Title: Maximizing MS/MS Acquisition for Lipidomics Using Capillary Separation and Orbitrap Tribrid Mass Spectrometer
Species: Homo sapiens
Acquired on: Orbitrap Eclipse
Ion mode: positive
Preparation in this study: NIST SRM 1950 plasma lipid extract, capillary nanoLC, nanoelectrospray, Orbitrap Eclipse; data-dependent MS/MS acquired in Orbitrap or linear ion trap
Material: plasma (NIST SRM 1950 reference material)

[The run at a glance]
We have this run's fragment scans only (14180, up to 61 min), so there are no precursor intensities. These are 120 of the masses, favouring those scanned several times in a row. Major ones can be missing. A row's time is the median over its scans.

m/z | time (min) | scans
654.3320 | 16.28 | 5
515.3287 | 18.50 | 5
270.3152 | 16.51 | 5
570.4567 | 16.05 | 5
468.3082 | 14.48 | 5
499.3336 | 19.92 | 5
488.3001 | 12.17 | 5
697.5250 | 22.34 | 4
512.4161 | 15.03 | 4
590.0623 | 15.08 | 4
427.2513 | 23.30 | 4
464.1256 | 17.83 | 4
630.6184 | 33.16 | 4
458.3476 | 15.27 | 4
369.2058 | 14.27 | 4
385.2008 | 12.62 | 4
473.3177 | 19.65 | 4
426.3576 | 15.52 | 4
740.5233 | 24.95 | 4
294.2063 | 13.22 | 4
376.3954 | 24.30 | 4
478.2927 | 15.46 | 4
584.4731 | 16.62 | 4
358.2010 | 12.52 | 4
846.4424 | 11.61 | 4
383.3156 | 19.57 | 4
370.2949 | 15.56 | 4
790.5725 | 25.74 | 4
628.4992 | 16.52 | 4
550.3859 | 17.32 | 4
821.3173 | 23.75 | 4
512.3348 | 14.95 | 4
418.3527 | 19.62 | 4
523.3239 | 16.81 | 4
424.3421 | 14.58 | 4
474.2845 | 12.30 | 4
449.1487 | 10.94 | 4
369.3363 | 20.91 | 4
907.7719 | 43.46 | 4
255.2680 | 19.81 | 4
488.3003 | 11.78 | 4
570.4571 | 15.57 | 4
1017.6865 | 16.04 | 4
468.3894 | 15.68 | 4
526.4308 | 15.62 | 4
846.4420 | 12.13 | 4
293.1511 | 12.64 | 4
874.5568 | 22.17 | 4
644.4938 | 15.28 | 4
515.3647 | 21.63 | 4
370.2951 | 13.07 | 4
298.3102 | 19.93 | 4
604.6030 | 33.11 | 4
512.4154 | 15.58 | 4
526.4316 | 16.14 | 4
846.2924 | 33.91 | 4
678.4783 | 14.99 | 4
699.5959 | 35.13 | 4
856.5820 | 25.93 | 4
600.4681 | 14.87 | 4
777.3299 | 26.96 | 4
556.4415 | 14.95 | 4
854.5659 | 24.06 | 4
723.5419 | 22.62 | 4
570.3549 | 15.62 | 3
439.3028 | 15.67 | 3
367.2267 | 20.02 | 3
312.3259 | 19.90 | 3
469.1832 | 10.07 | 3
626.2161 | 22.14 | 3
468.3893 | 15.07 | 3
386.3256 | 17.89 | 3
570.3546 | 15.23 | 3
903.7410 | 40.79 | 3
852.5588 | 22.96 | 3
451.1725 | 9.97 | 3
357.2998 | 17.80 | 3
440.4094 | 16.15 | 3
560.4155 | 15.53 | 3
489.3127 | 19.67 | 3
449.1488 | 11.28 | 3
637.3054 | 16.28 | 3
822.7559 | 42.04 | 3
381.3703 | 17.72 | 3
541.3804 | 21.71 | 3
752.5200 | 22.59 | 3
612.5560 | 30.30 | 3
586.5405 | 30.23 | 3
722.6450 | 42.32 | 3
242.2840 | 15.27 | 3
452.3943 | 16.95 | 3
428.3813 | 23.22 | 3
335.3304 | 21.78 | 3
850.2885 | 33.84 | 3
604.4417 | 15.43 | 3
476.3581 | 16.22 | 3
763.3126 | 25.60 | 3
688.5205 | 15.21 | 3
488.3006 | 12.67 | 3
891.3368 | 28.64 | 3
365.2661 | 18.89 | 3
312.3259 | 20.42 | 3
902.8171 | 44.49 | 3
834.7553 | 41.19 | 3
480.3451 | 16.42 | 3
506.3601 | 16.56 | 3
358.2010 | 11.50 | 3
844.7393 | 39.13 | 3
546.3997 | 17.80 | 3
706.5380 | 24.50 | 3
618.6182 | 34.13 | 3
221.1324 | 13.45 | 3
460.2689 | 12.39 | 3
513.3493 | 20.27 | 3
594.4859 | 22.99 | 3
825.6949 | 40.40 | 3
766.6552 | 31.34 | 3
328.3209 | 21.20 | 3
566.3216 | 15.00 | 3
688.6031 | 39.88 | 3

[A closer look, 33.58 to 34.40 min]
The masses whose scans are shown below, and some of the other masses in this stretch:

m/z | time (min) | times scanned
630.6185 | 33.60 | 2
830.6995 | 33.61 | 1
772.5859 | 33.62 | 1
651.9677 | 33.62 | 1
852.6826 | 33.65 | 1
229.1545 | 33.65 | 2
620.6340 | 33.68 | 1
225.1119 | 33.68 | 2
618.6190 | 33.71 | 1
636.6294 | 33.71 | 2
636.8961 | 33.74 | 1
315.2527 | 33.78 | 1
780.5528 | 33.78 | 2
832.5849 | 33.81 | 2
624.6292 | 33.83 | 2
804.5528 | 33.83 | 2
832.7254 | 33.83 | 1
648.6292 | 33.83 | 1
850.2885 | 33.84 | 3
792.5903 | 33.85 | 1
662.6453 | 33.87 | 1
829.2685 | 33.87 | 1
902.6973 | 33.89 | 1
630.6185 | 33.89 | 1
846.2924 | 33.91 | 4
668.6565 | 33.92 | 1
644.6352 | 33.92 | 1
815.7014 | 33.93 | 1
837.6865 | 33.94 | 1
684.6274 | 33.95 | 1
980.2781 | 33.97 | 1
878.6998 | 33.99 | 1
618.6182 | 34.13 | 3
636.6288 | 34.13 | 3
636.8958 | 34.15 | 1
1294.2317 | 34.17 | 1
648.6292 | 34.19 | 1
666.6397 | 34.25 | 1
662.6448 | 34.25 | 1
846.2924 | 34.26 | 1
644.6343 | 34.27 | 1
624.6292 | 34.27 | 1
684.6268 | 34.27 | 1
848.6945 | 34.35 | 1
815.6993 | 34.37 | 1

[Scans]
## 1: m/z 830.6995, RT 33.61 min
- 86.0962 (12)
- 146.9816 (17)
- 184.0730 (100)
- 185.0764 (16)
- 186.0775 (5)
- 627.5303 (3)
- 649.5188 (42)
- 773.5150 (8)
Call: A weak lead: PC O-40:1, C48H96NO7P, [M+H]+. This spectrum alone may not be enough to confirm it.
Peaks:
86.0962: C5H12N+
184.0730: C5H15NO4P+

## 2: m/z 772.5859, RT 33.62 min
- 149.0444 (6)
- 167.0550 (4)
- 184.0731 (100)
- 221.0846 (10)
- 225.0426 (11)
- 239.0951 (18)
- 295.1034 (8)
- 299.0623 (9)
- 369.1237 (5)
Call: Tentative composition C43H83NO8P+.
Peaks:
149.0444: C5H9O5+
184.0731: C5H15NO4P+

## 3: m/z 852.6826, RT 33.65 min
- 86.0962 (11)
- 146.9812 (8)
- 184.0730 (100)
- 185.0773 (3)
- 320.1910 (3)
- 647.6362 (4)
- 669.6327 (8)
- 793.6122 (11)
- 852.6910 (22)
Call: Comes out with scan 1, and the two masses fit one molecule, C48H96NO7P, as [M+H]+ there and [M+Na]+ here. Going by this scan only: C50H95NO7P+; most likely C50H94NO7P as [M+H]+. No structure assigned. Class: Glycerophospholipids.
Peaks:
86.0962: C5H12N+
184.0730: C5H15NO4P+
669.6327: C49H81+
852.6910: precursor

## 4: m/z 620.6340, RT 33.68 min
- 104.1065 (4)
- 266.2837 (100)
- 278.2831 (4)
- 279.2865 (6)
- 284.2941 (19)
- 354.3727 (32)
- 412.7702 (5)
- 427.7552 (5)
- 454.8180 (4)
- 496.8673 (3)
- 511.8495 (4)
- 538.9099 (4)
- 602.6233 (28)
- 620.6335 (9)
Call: The ion is C41H82NO2+.
Peaks:
104.1065: C5H14NO+
266.2837: C18H36N+
278.2831: C19H36N+
284.2941: C18H38NO+
354.3727: C23H48NO+
602.6233: C41H80NO+
620.6335: precursor

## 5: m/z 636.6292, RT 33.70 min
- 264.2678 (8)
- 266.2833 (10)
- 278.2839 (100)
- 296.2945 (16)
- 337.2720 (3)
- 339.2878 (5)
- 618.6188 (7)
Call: C41H82NO3+; most likely C41H81NO3 as [M+H]+. No structure assigned.
Peaks:
264.2678: C18H34N+
266.2833: C18H36N+
278.2839: C19H36N+
296.2945: C19H38NO+
339.2878: C21H39O3+
618.6188: C41H80NO2+

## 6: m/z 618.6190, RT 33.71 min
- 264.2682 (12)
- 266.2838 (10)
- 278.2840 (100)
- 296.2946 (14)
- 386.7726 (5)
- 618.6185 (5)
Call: The ion is C41H80NO2+.
Peaks:
264.2682: C18H34N+
266.2838: C18H36N+
278.2840: C19H36N+
296.2946: C19H38NO+
618.6185: precursor

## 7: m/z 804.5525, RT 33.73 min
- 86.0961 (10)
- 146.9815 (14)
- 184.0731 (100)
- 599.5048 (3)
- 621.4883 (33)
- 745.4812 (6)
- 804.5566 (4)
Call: [M+H]+ of PC 38:7, C46H78NO8P.
Peaks:
86.0961: C5H12N+
184.0731: C5H15NO4P+
804.5566: precursor

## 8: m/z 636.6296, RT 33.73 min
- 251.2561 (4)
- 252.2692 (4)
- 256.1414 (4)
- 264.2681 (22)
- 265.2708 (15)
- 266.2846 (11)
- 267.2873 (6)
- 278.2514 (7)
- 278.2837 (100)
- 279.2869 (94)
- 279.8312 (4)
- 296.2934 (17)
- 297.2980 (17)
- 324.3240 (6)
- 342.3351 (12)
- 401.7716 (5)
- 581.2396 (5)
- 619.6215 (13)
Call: [M+H]+ of Cer 41:1;O2, C41H81NO3.
Peaks:
264.2681: C18H34N+
278.2837: C19H36N+
296.2934: C19H38NO+
324.3240: C21H42NO+
342.3351: C21H44NO2+

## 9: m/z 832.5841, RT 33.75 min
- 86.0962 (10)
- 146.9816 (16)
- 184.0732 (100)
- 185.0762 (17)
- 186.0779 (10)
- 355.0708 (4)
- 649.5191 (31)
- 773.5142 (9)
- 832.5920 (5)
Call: C48H83NO8P+; most likely C48H82NO8P as [M+H]+. No structure assigned.
Peaks:
86.0962: C5H12N+
184.0732: C5H15NO4P+
355.0708: C19H16O5P+
649.5191: C43H69O4+
832.5920: precursor

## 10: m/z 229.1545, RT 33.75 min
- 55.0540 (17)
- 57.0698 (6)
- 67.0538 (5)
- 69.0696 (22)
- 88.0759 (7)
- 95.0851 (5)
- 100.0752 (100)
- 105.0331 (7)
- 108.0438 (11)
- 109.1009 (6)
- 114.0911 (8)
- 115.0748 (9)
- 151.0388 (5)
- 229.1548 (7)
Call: Tentative composition C11H21N2O3+.
Peaks:
55.0540: C4H7+
57.0698: C4H9+
67.0538: C5H7+
69.0696: C5H9+
88.0759: C4H10NO+
95.0851: C7H11+
100.0752: C5H10NO+
105.0331: C7H5O+
108.0438: C6H6NO+
109.1009: C8H13+
114.0911: C6H12NO+
115.0748: C6H11O2+
229.1548: precursor

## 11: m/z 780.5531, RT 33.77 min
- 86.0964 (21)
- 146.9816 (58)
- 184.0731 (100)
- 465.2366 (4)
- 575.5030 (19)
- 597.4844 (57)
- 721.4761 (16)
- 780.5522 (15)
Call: The ion is C42H80NNaO8P+. Class: Glycerophospholipids.
Peaks:
86.0964: C5H12N+
146.9816: C2H5NaO4P+
465.2366: C23H39NaO6P+
575.5030: C37H67O4+
721.4761: C39H71NaO8P+
780.5522: precursor

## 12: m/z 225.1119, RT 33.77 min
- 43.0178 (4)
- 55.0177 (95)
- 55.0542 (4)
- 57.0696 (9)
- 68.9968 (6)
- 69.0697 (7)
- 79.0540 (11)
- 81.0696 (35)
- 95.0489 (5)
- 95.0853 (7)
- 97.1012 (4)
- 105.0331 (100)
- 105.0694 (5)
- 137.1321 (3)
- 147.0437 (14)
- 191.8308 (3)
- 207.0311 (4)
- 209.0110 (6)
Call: C12H17O4+; most likely C12H16O4 as [M+H]+. No structure assigned.
Structure candidates for C12H16O4 [M+H]+, most likely first:
0.10 (2-prop-2-enoyloxycyclohexyl) prop-2-enoate, C=CC(=O)OC1CCCCC1OC(=O)C=C
0.08 (4-prop-2-enoyloxycyclohexyl) prop-2-enoate, C=CC(=O)OC1CCC(OC(=O)C=C)CC1
0.03 (3-prop-2-enoyloxycyclohexyl) prop-2-enoate, C=CC(=O)OC1CCCC(OC(=O)C=C)C1
0.79 not listed
Peaks:
55.0177: C3H3O+
55.0542: C4H7+
57.0696: C4H9+
68.9968: C3HO2+
69.0697: C5H9+
79.0540: C6H7+
81.0696: C6H9+
95.0489: C6H7O+
95.0853: C7H11+
105.0331: C7H5O+
105.0694: C8H9+
147.0437: C9H7O2+

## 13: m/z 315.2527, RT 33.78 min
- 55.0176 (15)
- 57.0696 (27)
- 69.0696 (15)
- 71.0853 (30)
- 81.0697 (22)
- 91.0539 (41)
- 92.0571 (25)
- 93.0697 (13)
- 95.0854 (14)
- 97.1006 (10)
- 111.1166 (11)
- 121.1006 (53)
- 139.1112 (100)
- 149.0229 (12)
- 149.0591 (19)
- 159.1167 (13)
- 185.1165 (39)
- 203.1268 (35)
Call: Tentative: Dibutyl sebacate (C18H34O4, [M+H]+), CCCCOC(=O)CCCCCCCCC(=O)OCCCC, or a close isomer.
Peaks:
55.0176: C3H3O+
57.0696: C4H9+
69.0696: C5H9+
81.0697: C6H9+
91.0539: C7H7+
93.0697: C7H9+
95.0854: C7H11+
97.1006: C7H13+
111.1166: C8H15+
121.1006: C9H13+
139.1112: C9H15O+
185.1165: C10H17O3+
203.1268: C10H19O4+

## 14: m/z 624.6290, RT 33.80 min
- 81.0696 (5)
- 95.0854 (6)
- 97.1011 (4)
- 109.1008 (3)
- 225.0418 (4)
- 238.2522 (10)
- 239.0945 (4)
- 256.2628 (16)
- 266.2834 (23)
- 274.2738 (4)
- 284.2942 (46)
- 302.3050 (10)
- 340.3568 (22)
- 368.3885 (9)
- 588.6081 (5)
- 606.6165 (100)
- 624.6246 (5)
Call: Cer 40:0;O2, C40H81NO3, [M+H]+ (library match).
Peaks:
95.0854: C7H11+
97.1011: C7H13+
109.1008: C8H13+
238.2522: C16H32N+
256.2628: C16H34NO+
266.2834: C18H36N+
274.2738: C16H36NO2+
284.2942: C18H38NO+
302.3050: C18H40NO2+
340.3568: C22H46NO+
368.3885: C24H50NO+
588.6081: C40H78NO+
606.6165: C40H80NO2+
624.6246: precursor

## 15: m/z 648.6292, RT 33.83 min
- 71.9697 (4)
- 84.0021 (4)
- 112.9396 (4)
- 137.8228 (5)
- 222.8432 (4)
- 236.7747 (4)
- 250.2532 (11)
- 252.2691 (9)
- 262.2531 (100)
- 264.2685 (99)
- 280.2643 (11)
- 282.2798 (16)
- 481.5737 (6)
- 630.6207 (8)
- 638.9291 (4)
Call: [M+H]+ of Cer 42:2;O2, C42H81NO3 (rule-based lipid annotation).
Peaks:
262.2531: C18H32N+
264.2685: C18H34N+

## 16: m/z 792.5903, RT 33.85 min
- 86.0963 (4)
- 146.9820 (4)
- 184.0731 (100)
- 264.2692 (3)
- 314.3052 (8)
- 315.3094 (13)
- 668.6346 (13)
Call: C46H83NO7P+; most likely C46H82NO7P as [M+H]+. No structure assigned. Class: Glycerophospholipids.
Peaks:
184.0731: C5H15NO4P+
314.3052: C19H40NO2+
668.6346: C45H82NO2+

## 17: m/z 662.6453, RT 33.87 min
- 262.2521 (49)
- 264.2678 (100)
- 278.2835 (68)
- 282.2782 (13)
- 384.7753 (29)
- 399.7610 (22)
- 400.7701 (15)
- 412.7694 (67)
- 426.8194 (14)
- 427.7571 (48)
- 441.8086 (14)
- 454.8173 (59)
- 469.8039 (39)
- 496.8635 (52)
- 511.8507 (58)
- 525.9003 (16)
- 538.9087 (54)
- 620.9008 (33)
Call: Fragments are those of a ceramide. Mass fits Cer 43:2;O2, C43H83NO3, as [M+H]+.
Peaks:
262.2521: C18H32N+
264.2678: C18H34N+
278.2835: C19H36N+
282.2782: C18H36NO+

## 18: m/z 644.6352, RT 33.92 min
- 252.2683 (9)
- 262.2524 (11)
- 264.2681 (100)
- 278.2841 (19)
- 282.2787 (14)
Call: Elutes with scan 17, and the two masses fit one molecule, C43H83NO3, as [M+H]+ there and [M+H-H2O]+ here. Level 3: Cer 18:1;O2/25:1 | C43H83NO3 | [M+H-H2O]+.
Peaks:
252.2683: C17H34N+
262.2524: C18H32N+
264.2681: C18H34N+
278.2841: C19H36N+
282.2787: C18H36NO+

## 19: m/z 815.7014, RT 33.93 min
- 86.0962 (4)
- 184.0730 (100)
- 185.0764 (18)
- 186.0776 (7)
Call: Fragments are those of a sphingomyelin. Mass fits SM 42:1;O2, C47H95N2O6P, as [M+H]+.
Peaks:
86.0962: C5H12N+
184.0730: C5H15NO4P+

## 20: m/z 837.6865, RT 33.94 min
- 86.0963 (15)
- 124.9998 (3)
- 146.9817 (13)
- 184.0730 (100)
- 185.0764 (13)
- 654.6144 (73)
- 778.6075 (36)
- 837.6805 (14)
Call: The ion is C47H95N2NaO6P+.
Peaks:
86.0963: C5H12N+
146.9817: C2H5NaO4P+
778.6075: C44H86NNaO6P+
837.6805: precursor

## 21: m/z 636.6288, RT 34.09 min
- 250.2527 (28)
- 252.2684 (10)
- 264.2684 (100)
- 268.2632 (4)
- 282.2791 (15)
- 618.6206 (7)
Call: Lipid: Cer 18:1;O2/23:0 (C41H81NO3, [M+H]+).
Peaks:
250.2527: C17H32N+
252.2684: C17H34N+
264.2684: C18H34N+
282.2791: C18H36NO+

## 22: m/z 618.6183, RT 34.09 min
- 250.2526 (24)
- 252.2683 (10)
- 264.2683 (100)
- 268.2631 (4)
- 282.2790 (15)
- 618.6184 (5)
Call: Appears at about the same time as scan 21, and the two masses fit one molecule, C41H81NO3, as [M+H]+ there and [M+H-H2O]+ here. Lipid: Cer 18:1;O2/23:0 (C41H81NO3, [M+H-H2O]+).
Peaks:
250.2526: C17H32N+
252.2683: C17H34N+
264.2683: C18H34N+
282.2790: C18H36NO+
618.6184: precursor

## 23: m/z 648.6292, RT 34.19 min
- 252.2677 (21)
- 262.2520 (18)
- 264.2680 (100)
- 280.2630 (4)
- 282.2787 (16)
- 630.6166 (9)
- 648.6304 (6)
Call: Lipid: Cer 18:1;O2/24:1 (C42H81NO3, [M+H]+).
Peaks:
252.2677: C17H34N+
262.2520: C18H32N+
264.2680: C18H34N+
280.2630: C18H34NO+
282.2787: C18H36NO+
630.6166: C42H80NO2+
648.6304: precursor

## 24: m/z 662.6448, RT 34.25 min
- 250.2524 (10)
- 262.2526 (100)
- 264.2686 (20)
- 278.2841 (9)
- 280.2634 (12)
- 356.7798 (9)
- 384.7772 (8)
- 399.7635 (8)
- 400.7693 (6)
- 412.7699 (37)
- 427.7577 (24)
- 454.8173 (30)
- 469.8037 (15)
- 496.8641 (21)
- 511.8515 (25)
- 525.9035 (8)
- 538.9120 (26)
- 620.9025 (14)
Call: A weak lead: Cer 43:2;O2, C43H83NO3, [M+H]+. Some main peaks are unassigned, so the spectrum may be mixed.

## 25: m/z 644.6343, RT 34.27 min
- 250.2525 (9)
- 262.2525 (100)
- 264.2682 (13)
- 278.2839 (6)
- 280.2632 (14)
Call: Elutes with scan 24, and the two masses fit one molecule, C43H83NO3, as [M+H]+ there and [M+H-H2O]+ here. The ion is then C43H82NO2+.
Peaks:
250.2525: C17H32N+
262.2525: C18H32N+
264.2682: C18H34N+
278.2839: C19H36N+
280.2632: C18H34NO+

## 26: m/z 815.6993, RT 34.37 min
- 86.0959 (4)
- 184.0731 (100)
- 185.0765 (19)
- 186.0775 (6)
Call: Fragments are those of a sphingomyelin. Mass fits SM 42:1;O2, C47H95N2O6P, as [M+H]+.
Peaks:
86.0959: C5H12N+
184.0731: C5H15NO4P+

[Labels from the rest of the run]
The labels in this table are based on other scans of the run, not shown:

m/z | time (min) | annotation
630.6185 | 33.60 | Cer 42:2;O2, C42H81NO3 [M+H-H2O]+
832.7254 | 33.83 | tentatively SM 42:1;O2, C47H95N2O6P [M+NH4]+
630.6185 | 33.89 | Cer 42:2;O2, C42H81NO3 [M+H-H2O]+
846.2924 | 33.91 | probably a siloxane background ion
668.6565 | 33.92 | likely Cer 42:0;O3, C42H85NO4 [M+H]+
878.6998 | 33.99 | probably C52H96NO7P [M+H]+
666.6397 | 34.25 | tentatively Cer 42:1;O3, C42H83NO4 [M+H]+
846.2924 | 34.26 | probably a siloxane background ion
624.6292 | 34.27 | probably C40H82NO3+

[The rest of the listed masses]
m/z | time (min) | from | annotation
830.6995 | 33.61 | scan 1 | tentatively PC O-40:1, C48H96NO7P [M+H]+
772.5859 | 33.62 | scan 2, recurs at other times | tentatively C43H83NO8P+ (perhaps background, or a peak's tail)
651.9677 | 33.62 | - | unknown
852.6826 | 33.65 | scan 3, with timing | probably C50H94NO7P [M+H]+, though it may just be [M+Na]+ of the molecule that gives 830.6995 (tentatively PC O-40:1)
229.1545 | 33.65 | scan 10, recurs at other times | tentatively C11H21N2O3+ (perhaps background, or a peak's tail)
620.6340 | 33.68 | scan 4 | C41H82NO2+
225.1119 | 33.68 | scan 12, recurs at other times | probably C12H16O4 [M+H]+ (perhaps background, or a peak's tail)
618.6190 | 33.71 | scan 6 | C41H80NO2+
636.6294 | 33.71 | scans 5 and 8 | Cer 41:1;O2, C41H81NO3 [M+H]+
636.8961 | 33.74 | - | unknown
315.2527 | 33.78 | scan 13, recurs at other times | tentatively Dibutyl sebacate or an isomer, C18H34O4 [M+H]+, usually a lab contaminant (perhaps background, or a peak's tail)
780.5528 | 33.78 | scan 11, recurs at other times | C42H80NNaO8P+ (perhaps background, or a peak's tail)
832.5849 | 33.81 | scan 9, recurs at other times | probably C48H82NO8P [M+H]+ (perhaps background, or a peak's tail)
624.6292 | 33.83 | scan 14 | putatively Cer 40:0;O2, C40H81NO3 [M+H]+
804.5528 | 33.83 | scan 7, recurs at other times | PC 38:7, C46H78NO8P [M+H]+ (perhaps background, or a peak's tail)
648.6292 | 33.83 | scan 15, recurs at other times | Cer 42:2;O2, C42H81NO3 [M+H]+ (perhaps background, or a peak's tail)
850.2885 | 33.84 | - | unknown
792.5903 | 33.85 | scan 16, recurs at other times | probably C46H82NO7P [M+H]+ (perhaps background, or a peak's tail)
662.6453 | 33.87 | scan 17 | Cer 43:2;O2, C43H83NO3 [M+H]+
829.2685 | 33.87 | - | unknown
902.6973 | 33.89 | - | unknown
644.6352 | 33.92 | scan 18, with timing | probably [M+H-H2O]+ of the molecule that gives 662.6453 (Cer 43:2;O2)
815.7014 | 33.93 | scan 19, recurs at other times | SM 42:1;O2, C47H95N2O6P [M+H]+ (perhaps background, or a peak's tail)
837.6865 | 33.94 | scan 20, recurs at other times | C47H95N2NaO6P+ (perhaps background, or a peak's tail)
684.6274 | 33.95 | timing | probably [M+Na]+ of the molecule that gives 662.6453 (Cer 43:2;O2)
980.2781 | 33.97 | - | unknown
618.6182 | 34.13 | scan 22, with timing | probably [M+H-H2O]+ of the molecule that gives 636.6288 (Cer 18:1;O2/23:0)
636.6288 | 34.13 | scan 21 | Cer 18:1;O2/23:0, C41H81NO3 [M+H]+
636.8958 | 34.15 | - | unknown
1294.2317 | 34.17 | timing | probably [2M+Na]+ of the molecule that gives 636.6288 (Cer 18:1;O2/23:0)
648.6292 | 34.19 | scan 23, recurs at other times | Cer 18:1;O2/24:1, C42H81NO3 [M+H]+ (perhaps background, or a peak's tail)
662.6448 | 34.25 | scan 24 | tentatively Cer 43:2;O2, C43H83NO3 [M+H]+ (the spectrum may be mixed)
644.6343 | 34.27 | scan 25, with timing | probably [M+H-H2O]+ of the molecule that gives 662.6448 (tentatively Cer 43:2;O2)
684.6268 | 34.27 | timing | probably [M+Na]+ of the molecule that gives 662.6448 (tentatively Cer 43:2;O2)
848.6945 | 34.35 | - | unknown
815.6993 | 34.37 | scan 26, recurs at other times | SM 42:1;O2, C47H95N2O6P [M+H]+ (perhaps background, or a peak's tail)

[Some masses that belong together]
- At 33.87 min, 3 masses probably come from one molecule, Cer 43:2;O2 (C43H83NO3): 662.6453 [M+H]+, 684.6274 [M+Na]+ and 644.6352 [M+H-H2O]+.
- At 34.13 min, 3 masses probably come from one molecule, Cer 18:1;O2/23:0 (C41H81NO3): 636.6288 [M+H]+, 618.6182 [M+H-H2O]+ and 1294.2317 [2M+Na]+.
- At 34.25 min, 3 masses probably come from one molecule, tentatively Cer 43:2;O2 (C43H83NO3): 662.6448 [M+H]+, 684.6268 [M+Na]+ and 644.6343 [M+H-H2O]+.